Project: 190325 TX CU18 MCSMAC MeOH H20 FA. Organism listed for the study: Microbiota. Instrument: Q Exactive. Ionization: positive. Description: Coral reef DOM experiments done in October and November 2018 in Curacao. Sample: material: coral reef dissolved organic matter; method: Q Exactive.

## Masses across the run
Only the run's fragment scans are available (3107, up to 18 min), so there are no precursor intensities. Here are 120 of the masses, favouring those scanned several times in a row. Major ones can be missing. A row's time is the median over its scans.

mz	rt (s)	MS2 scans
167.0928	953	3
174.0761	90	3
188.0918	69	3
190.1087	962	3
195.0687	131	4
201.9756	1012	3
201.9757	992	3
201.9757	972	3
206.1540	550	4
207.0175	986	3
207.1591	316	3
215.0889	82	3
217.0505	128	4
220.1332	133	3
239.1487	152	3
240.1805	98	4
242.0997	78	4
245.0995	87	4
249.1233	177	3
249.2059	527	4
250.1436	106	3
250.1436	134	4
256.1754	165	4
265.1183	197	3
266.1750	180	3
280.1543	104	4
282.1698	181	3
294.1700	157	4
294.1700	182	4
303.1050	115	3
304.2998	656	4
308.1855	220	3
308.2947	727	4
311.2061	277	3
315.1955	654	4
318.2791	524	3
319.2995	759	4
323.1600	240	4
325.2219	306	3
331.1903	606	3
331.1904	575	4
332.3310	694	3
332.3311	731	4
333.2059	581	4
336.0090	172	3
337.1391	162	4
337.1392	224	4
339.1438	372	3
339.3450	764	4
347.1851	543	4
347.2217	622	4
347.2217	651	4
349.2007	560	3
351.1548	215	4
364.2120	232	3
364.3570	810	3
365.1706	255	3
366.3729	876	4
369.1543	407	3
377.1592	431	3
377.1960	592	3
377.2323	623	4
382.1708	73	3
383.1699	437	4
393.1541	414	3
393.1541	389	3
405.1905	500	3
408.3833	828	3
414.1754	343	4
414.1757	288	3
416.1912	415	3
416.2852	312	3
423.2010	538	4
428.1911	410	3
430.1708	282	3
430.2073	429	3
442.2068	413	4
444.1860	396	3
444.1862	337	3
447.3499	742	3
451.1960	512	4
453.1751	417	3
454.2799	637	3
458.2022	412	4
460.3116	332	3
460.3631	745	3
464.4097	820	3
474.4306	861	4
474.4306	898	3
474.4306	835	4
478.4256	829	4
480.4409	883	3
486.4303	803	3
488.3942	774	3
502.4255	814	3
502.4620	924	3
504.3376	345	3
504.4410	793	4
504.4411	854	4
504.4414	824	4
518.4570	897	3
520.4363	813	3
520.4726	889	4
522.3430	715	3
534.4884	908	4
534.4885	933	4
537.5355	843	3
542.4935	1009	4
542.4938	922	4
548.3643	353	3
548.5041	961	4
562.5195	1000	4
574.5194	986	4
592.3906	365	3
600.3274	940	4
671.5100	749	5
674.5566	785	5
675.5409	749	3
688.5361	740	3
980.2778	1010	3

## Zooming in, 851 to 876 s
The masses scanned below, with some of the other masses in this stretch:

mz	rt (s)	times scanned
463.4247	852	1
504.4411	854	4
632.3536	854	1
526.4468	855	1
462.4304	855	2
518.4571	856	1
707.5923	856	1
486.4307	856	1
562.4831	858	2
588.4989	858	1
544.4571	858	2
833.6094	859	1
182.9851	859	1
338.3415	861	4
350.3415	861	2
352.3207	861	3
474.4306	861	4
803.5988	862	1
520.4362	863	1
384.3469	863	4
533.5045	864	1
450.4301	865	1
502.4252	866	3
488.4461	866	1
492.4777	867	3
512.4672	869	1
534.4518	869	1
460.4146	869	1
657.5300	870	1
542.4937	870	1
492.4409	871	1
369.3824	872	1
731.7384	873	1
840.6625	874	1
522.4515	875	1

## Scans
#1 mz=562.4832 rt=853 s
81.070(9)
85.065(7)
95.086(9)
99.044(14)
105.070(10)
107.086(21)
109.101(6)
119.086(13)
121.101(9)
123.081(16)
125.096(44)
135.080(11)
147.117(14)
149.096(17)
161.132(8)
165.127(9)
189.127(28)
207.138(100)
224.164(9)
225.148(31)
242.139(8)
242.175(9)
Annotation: Ion formula probably C35H64NO4+. Confidence 0.51.
Peak formulas, by exact mass: 81.070 C6H9+; 85.065 C5H9O+; 95.086 C7H11+; 99.044 C5H7O2+; 105.070 C8H9+; 107.086 C8H11+; 109.101 C8H13+; 119.086 C9H11+; 121.101 C9H13+; 123.081 C8H11O+; 125.096 C8H13O+; 135.080 C9H11O+; 147.117 C11H15+; 149.096 C10H13O+; 161.132 C12H17+; 165.127 C11H17O+; 189.127 C13H17O+; 207.138 C13H19O2+; 224.164 C13H22NO2+; 225.148 C13H21O3+; 242.139 C12H20NO4+; 242.175 C13H24NO3+

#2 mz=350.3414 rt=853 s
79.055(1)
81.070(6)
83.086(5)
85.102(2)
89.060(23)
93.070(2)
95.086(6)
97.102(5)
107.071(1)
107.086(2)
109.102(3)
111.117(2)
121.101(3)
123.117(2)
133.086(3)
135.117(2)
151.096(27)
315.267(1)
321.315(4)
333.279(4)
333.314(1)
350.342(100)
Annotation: Ion formula C23H44NO+; adduct and structure open.

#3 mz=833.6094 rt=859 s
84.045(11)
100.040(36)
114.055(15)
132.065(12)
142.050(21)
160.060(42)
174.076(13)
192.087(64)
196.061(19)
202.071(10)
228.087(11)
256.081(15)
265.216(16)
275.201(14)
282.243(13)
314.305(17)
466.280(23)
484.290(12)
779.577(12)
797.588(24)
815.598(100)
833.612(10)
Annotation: Low-mass fragments fit 142.050 C6H8NO3+, 132.065 C5H10NO3+, 114.055 C5H8NO2+, 100.040 C4H6NO2+, 84.045 C4H6NO+.

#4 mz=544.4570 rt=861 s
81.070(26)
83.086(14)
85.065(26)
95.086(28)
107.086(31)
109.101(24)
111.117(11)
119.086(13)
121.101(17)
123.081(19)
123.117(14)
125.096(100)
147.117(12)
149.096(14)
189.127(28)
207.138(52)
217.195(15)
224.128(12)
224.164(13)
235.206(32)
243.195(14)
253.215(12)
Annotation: Ion C31H62NO6+, likely [M+NH4]+ of C31H58O6; structure open. Confidence 0.81.
Peak formulas, by exact mass: 81.070 C6H9+; 83.086 C6H11+; 85.065 C5H9O+; 95.086 C7H11+; 107.086 C8H11+; 109.101 C8H13+; 111.117 C8H15+; 119.086 C9H11+; 121.101 C9H13+; 123.081 C8H11O+; 123.117 C9H15+; 125.096 C8H13O+; 147.117 C11H15+; 149.096 C10H13O+; 189.127 C13H17O+; 207.138 C13H19O2+; 217.195 C16H25+; 224.128 C12H18NO3+; 224.164 C13H22NO2+; 235.206 C16H27O+; 243.195 C14H27O3+

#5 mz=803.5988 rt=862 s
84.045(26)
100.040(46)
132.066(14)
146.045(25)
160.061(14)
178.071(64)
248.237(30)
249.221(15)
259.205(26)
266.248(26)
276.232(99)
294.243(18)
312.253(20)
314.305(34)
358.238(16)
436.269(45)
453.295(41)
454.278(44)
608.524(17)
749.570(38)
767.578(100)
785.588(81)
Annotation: Neutral losses: 2 H2O to 767.578, 3 H2O to 749.570. Low-mass fragments fit 160.061 C6H10NO4+, 132.066 C5H10NO3+, 100.040 C4H6NO2+, 84.045 C4H6NO+.

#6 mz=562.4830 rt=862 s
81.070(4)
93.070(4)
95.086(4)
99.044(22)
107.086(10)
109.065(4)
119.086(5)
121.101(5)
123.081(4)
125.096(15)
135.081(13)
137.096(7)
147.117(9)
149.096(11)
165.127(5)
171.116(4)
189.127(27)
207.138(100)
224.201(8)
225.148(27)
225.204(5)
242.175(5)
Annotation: Ion formula probably C35H64NO4+. Confidence 0.51.
Peak formulas, by exact mass: 81.070 C6H9+; 93.070 C7H9+; 95.086 C7H11+; 99.044 C5H7O2+; 107.086 C8H11+; 109.065 C7H9O+; 119.086 C9H11+; 121.101 C9H13+; 123.081 C8H11O+; 125.096 C8H13O+; 135.081 C9H11O+; 137.096 C9H13O+; 147.117 C11H15+; 149.096 C10H13O+; 171.116 C13H15+; 189.127 C13H17O+; 207.138 C13H19O2+; 224.201 C14H26NO+; 225.148 C13H21O3+; 242.175 C13H24NO3+

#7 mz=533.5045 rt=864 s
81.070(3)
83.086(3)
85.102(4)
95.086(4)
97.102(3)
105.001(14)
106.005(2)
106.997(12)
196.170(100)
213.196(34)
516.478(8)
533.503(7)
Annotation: Ion formula probably C34H65N2O2+. This ion alone may not settle the call. Confidence 0.71.
Peak formulas, by exact mass: 196.170 C12H22NO+; 213.196 C12H25N2O+; 516.478 C34H62NO2+ (loss of NH3); 533.503 C34H65N2O2+ (precursor)

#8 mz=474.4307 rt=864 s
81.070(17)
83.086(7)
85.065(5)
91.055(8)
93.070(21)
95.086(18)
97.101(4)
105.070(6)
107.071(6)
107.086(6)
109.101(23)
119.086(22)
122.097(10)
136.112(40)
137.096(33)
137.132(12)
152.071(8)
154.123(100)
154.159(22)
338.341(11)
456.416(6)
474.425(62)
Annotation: Tentative formulas, best first: C31H56NO2+ 0.82. Top candidate: [M+H]+ of C31H55NO2. If C31H56NO2+: fragments: 154.159 C10H20N+, 154.123 C9H16NO+, 152.071 C8H10NO2+, 137.132 C10H17+, 137.096 C9H13O+, 136.112 C9H14N+, 122.097 C8H12N+, 119.086 C9H11+, 109.101 C8H13+, 107.086 C8H11+, 105.070 C8H9+, 97.101 C7H13+, 95.086 C7H11+, 93.070 C7H9+, 91.055 C7H7+, 85.065 C5H9O+, 83.086 C6H11+, 81.070 C6H9+.

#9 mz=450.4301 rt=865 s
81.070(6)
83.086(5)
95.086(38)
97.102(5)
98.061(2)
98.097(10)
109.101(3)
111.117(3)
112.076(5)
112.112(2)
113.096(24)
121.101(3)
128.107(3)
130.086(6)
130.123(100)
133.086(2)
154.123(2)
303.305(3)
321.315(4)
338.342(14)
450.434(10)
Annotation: Ion formula probably C29H56NO2+. Confidence 0.57.
Peak formulas, by exact mass: 81.070 C6H9+; 83.086 C6H11+; 95.086 C7H11+; 97.102 C7H13+; 98.097 C6H12N+; 112.076 C6H10NO+; 113.096 C7H13O+; 130.086 C6H12NO2+; 130.123 C7H16NO+; 338.342 C22H44NO+ (loss of C7H12O); 450.434 C29H56NO2+ (precursor)

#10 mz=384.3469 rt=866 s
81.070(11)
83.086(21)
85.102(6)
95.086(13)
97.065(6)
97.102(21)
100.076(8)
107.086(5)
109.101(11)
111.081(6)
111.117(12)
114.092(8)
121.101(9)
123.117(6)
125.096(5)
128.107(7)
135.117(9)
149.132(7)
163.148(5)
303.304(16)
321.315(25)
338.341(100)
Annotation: Ion formula C23H46NO3+; adduct and structure open.

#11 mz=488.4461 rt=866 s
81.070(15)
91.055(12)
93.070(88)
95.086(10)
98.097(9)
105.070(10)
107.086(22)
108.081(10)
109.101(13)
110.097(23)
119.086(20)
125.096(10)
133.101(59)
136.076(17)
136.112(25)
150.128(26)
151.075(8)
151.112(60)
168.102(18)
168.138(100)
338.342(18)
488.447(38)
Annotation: Ion formula C32H58NO2+; adduct and structure open. Confidence 0.93.
Peak formulas, by exact mass: 81.070 C6H9+; 91.055 C7H7+; 93.070 C7H9+; 95.086 C7H11+; 98.097 C6H12N+; 105.070 C8H9+; 107.086 C8H11+; 108.081 C7H10N+; 109.101 C8H13+; 110.097 C7H12N+; 119.086 C9H11+; 125.096 C8H13O+; 133.101 C10H13+; 136.076 C8H10NO+; 136.112 C9H14N+; 150.128 C10H16N+; 151.075 C9H11O2+; 151.112 C10H15O+; 168.102 C9H14NO2+; 168.138 C10H18NO+; 338.342 C22H44NO+ (loss of C10H14O); 488.447 C32H58NO2+ (precursor)

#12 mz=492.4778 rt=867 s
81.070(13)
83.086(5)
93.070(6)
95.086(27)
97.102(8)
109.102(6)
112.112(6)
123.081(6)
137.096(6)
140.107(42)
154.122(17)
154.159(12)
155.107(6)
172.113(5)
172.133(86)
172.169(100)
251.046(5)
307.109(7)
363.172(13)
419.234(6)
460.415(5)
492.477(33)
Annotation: Ion formula probably C32H62NO2+. Confidence 0.76.
Peak formulas, by exact mass: 81.070 C6H9+; 83.086 C6H11+; 93.070 C7H9+; 95.086 C7H11+; 97.102 C7H13+; 109.102 C8H13+; 112.112 C7H14N+; 123.081 C8H11O+; 137.096 C9H13O+; 140.107 C8H14NO+; 154.122 C9H16NO+; 154.159 C10H20N+; 155.107 C9H15O2+; 172.133 C9H18NO2+; 172.169 C10H22NO+; 492.477 C32H62NO2+ (precursor)

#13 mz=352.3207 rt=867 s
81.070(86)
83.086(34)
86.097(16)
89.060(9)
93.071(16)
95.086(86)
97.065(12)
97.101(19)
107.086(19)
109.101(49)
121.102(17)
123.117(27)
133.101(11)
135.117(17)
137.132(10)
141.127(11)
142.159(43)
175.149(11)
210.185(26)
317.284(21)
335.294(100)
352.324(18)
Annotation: Ion formula C22H42NO2+; adduct and structure open. Confidence 1.00.
Peak formulas, by exact mass: 81.070 C6H9+; 83.086 C6H11+; 93.071 C7H9+; 95.086 C7H11+; 97.065 C6H9O+; 97.101 C7H13+; 107.086 C8H11+; 109.101 C8H13+; 121.102 C9H13+; 123.117 C9H15+; 133.101 C10H13+; 135.117 C10H15+; 137.132 C10H17+; 141.127 C9H17O+; 175.149 C13H19+; 210.185 C13H24NO+ (loss of C9H18O); 335.294 C22H39O2+ (loss of NH3); 352.324 C22H42NO2+ (precursor)

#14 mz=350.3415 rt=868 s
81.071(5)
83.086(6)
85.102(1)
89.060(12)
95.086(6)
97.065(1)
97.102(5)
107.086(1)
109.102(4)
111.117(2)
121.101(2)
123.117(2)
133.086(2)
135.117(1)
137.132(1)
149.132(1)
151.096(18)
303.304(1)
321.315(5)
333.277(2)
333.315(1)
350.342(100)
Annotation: Ion formula C23H44NO+; adduct and structure open. Confidence 0.96.
Peak formulas, by exact mass: 81.071 C6H9+; 83.086 C6H11+; 85.102 C6H13+; 95.086 C7H11+; 97.065 C6H9O+; 97.102 C7H13+; 107.086 C8H11+; 109.102 C8H13+; 111.117 C8H15+; 121.101 C9H13+; 123.117 C9H15+; 135.117 C10H15+; 137.132 C10H17+; 149.132 C11H17+; 321.315 C22H41O+ (loss of CH3N); 333.315 C23H41O+ (loss of NH3); 350.342 C23H44NO+ (precursor)

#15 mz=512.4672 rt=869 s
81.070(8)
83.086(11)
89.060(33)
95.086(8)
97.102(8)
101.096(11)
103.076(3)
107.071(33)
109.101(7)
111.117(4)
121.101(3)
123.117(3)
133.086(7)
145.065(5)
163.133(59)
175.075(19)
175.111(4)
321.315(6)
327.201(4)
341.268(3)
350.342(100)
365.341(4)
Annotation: Ion formula probably C31H62NO4+. Confidence 0.82.
Peak formulas, by exact mass: 81.070 C6H9+; 83.086 C6H11+; 95.086 C7H11+; 97.102 C7H13+; 101.096 C6H13O+; 107.071 C4H11O3+; 109.101 C8H13+; 145.065 C10H9O+; 163.133 C8H19O3+; 175.111 C12H15O+; 350.342 C23H44NO+ (loss of C8H18O3); 365.341 C24H45O2+ (loss of C7H17NO2)

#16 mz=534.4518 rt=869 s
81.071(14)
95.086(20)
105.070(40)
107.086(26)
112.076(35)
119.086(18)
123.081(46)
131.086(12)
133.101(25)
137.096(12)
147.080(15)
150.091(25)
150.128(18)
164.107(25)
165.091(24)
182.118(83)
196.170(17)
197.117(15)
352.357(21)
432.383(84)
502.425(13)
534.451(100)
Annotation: Ion formula probably C33H60NO4+. Confidence 0.83.
Peak formulas, by exact mass: 81.071 C6H9+; 95.086 C7H11+; 105.070 C8H9+; 107.086 C8H11+; 112.076 C6H10NO+; 119.086 C9H11+; 123.081 C8H11O+; 131.086 C10H11+; 133.101 C10H13+; 137.096 C9H13O+; 147.080 C10H11O+; 150.091 C9H12NO+; 150.128 C10H16N+; 164.107 C10H14NO+; 165.091 C10H13O2+; 182.118 C10H16NO2+; 196.170 C12H22NO+; 197.117 C11H17O3+; 352.357 C23H46NO+ (loss of C10H14O3); 534.451 C33H60NO4+ (precursor)

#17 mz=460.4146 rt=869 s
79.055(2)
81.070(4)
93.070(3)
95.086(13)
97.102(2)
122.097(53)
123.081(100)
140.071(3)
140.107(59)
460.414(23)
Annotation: Ion formula probably C30H54NO2+. Confidence 0.90.
Possible structures for C30H53NO2 [M+H]+ (probability): CCCCCCCCC=CCCCCCCCCCCCC(=O)NCCC1=CC=C(O)CC1 (in silico), p=0.10; none of these, p=0.90
Peak formulas, by exact mass: 95.086 C7H11+; 122.097 C8H12N+; 123.081 C8H11O+; 140.107 C8H14NO+; 460.414 C30H54NO2+ (precursor)

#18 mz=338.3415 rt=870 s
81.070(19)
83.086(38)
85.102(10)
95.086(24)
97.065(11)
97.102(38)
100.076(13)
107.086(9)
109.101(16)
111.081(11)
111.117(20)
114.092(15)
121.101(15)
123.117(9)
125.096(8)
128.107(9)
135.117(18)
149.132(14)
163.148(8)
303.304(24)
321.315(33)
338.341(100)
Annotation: C22H43NO, seen as [M+H]+: FA 22:1 amide.
Peak formulas, by exact mass: 81.070 C6H9+; 83.086 C6H11+; 85.102 C6H13+; 95.086 C7H11+; 97.065 C6H9O+; 97.102 C7H13+; 100.076 C5H10NO+; 107.086 C8H11+; 109.101 C8H13+; 111.081 C7H11O+; 111.117 C8H15+; 114.092 C6H12NO+; 121.101 C9H13+; 123.117 C9H15+; 125.096 C8H13O+; 128.107 C7H14NO+; 135.117 C10H15+; 149.132 C11H17+; 163.148 C12H19+; 338.341 C22H44NO+ (precursor)

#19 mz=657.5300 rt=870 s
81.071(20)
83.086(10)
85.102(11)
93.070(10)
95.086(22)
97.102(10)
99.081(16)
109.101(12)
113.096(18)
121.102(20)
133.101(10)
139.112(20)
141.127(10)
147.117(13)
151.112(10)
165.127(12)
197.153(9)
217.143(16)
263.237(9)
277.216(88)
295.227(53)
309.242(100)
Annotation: Ion formula probably C38H73O8+. Confidence 0.57.
Peak formulas, by exact mass: 81.071 C6H9+; 83.086 C6H11+; 85.102 C6H13+; 93.070 C7H9+; 95.086 C7H11+; 97.102 C7H13+; 99.081 C6H11O+; 109.101 C8H13+; 113.096 C7H13O+; 121.102 C9H13+; 133.101 C10H13+; 139.112 C9H15O+; 141.127 C9H17O+; 147.117 C11H15+; 151.112 C10H15O+; 165.127 C11H17O+; 197.153 C12H21O2+; 217.143 C11H21O4+; 263.237 C18H31O+; 277.216 C18H29O2+; 295.227 C18H31O3+; 309.242 C19H33O3+

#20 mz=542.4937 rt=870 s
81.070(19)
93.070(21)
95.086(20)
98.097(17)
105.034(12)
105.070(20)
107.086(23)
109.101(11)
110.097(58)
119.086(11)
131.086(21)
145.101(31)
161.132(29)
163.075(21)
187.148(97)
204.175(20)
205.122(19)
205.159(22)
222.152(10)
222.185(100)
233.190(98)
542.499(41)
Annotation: Low-mass fragments fit 161.132 C12H17+, 145.101 C11H13+, 131.086 C10H11+, 119.086 C9H11+, 110.097 C7H12N+, 109.101 C8H13+, 107.086 C8H11+, 105.070 C8H9+, 98.097 C6H12N+, 95.086 C7H11+, 93.070 C7H9+, 81.070 C6H9+.

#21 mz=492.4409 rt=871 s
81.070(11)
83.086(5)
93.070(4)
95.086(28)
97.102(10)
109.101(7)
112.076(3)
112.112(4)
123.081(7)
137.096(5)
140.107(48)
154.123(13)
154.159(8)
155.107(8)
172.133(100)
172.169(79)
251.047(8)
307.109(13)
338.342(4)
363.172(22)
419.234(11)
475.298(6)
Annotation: Ion C31H58NO3+, likely [M+H]+ of C31H57NO3; structure open. Confidence 0.84.
Peak formulas, by exact mass: 81.070 C6H9+; 83.086 C6H11+; 93.070 C7H9+; 95.086 C7H11+; 97.102 C7H13+; 109.101 C8H13+; 123.081 C8H11O+; 137.096 C9H13O+; 140.107 C8H14NO+; 154.123 C9H16NO+; 154.159 C10H20N+; 155.107 C9H15O2+; 172.133 C9H18NO2+; 172.169 C10H22NO+; 338.342 C22H44NO+ (loss of C9H14O2)

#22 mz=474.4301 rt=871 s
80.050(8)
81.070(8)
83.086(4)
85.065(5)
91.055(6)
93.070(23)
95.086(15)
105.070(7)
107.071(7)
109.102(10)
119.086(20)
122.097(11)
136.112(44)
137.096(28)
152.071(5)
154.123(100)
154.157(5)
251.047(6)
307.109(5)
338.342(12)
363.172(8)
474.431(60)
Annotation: Ion formula probably C31H56NO2+. Confidence 0.82.
Peak formulas, by exact mass: 80.050 C5H6N+; 81.070 C6H9+; 83.086 C6H11+; 85.065 C5H9O+; 91.055 C7H7+; 93.070 C7H9+; 95.086 C7H11+; 105.070 C8H9+; 109.102 C8H13+; 119.086 C9H11+; 122.097 C8H12N+; 136.112 C9H14N+; 137.096 C9H13O+; 152.071 C8H10NO2+; 154.123 C9H16NO+; 338.342 C22H44NO+ (loss of C9H12O); 474.431 C31H56NO2+ (precursor)

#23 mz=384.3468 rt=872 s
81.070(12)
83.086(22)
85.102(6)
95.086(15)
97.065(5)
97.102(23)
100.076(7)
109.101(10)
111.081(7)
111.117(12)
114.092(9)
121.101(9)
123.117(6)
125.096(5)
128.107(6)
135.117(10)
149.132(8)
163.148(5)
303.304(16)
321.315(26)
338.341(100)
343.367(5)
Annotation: Ion formula C23H46NO3+; adduct and structure open. Confidence 1.00.
Peak formulas, by exact mass: 81.070 C6H9+; 83.086 C6H11+; 85.102 C6H13+; 95.086 C7H11+; 97.065 C6H9O+; 97.102 C7H13+; 100.076 C5H10NO+; 109.101 C8H13+; 111.081 C7H11O+; 111.117 C8H15+; 114.092 C6H12NO+; 121.101 C9H13+; 123.117 C9H15+; 125.096 C8H13O+; 128.107 C7H14NO+; 135.117 C10H15+; 149.132 C11H17+; 163.148 C12H19+; 303.304 C22H39+; 321.315 C22H41O+ (loss of CH5NO2)

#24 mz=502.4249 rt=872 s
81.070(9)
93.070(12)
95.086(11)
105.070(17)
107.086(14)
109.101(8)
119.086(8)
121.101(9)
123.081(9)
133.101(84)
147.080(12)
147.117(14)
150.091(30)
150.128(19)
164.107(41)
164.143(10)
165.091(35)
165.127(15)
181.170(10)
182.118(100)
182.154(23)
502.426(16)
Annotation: Ion C32H56NO3+, likely [M+H]+ of C32H55NO3; structure open. Confidence 0.86.
Peak formulas, by exact mass: 81.070 C6H9+; 93.070 C7H9+; 95.086 C7H11+; 105.070 C8H9+; 107.086 C8H11+; 109.101 C8H13+; 119.086 C9H11+; 121.101 C9H13+; 123.081 C8H11O+; 133.101 C10H13+; 147.080 C10H11O+; 147.117 C11H15+; 150.091 C9H12NO+; 150.128 C10H16N+; 164.107 C10H14NO+; 164.143 C11H18N+; 165.091 C10H13O2+; 165.127 C11H17O+; 182.118 C10H16NO2+; 182.154 C11H20NO+; 502.426 C32H56NO3+ (precursor)

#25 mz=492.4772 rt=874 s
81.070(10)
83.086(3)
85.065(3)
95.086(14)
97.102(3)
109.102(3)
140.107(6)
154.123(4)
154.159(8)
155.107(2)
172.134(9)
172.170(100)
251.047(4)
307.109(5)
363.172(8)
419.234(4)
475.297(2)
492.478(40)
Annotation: Ion formula probably C32H62NO2+. Confidence 0.76.
Peak formulas, by exact mass: 81.070 C6H9+; 95.086 C7H11+; 140.107 C8H14NO+; 154.159 C10H20N+; 172.134 C9H18NO2+; 172.170 C10H22NO+; 492.478 C32H62NO2+ (precursor)

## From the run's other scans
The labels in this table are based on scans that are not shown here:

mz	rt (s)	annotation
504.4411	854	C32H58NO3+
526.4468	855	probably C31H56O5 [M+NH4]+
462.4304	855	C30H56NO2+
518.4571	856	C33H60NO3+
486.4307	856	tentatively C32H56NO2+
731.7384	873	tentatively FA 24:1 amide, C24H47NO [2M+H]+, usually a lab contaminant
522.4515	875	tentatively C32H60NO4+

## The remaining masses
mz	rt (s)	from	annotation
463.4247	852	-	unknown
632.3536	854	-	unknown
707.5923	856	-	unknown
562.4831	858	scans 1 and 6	tentatively C35H64NO4+
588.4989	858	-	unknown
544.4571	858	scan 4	probably C31H58O6 [M+NH4]+
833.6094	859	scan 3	unknown
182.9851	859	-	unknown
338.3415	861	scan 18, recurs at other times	putatively FA 22:1 amide, C22H43NO [M+H]+, usually a lab contaminant (perhaps background, or a peak's tail)
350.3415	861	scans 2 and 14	probably C23H44NO+
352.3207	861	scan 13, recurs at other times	C22H42NO2+ (perhaps background, or a peak's tail)
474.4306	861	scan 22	tentatively C31H56NO2+
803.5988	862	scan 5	unknown
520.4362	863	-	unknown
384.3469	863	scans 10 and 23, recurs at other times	probably C23H46NO3+ (perhaps background, or a peak's tail)
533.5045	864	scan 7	tentatively C34H65N2O2+
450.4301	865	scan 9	tentatively C29H56NO2+
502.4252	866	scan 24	probably C32H55NO3 [M+H]+
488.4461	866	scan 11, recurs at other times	C32H58NO2+ (perhaps background, or a peak's tail)
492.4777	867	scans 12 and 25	tentatively C32H62NO2+
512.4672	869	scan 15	tentatively C31H62NO4+
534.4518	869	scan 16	tentatively C33H60NO4+
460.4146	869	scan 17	tentatively C30H54NO2+
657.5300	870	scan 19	tentatively C38H73O8+
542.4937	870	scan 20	unknown
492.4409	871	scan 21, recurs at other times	probably C31H57NO3 [M+H]+ (perhaps background, or a peak's tail)
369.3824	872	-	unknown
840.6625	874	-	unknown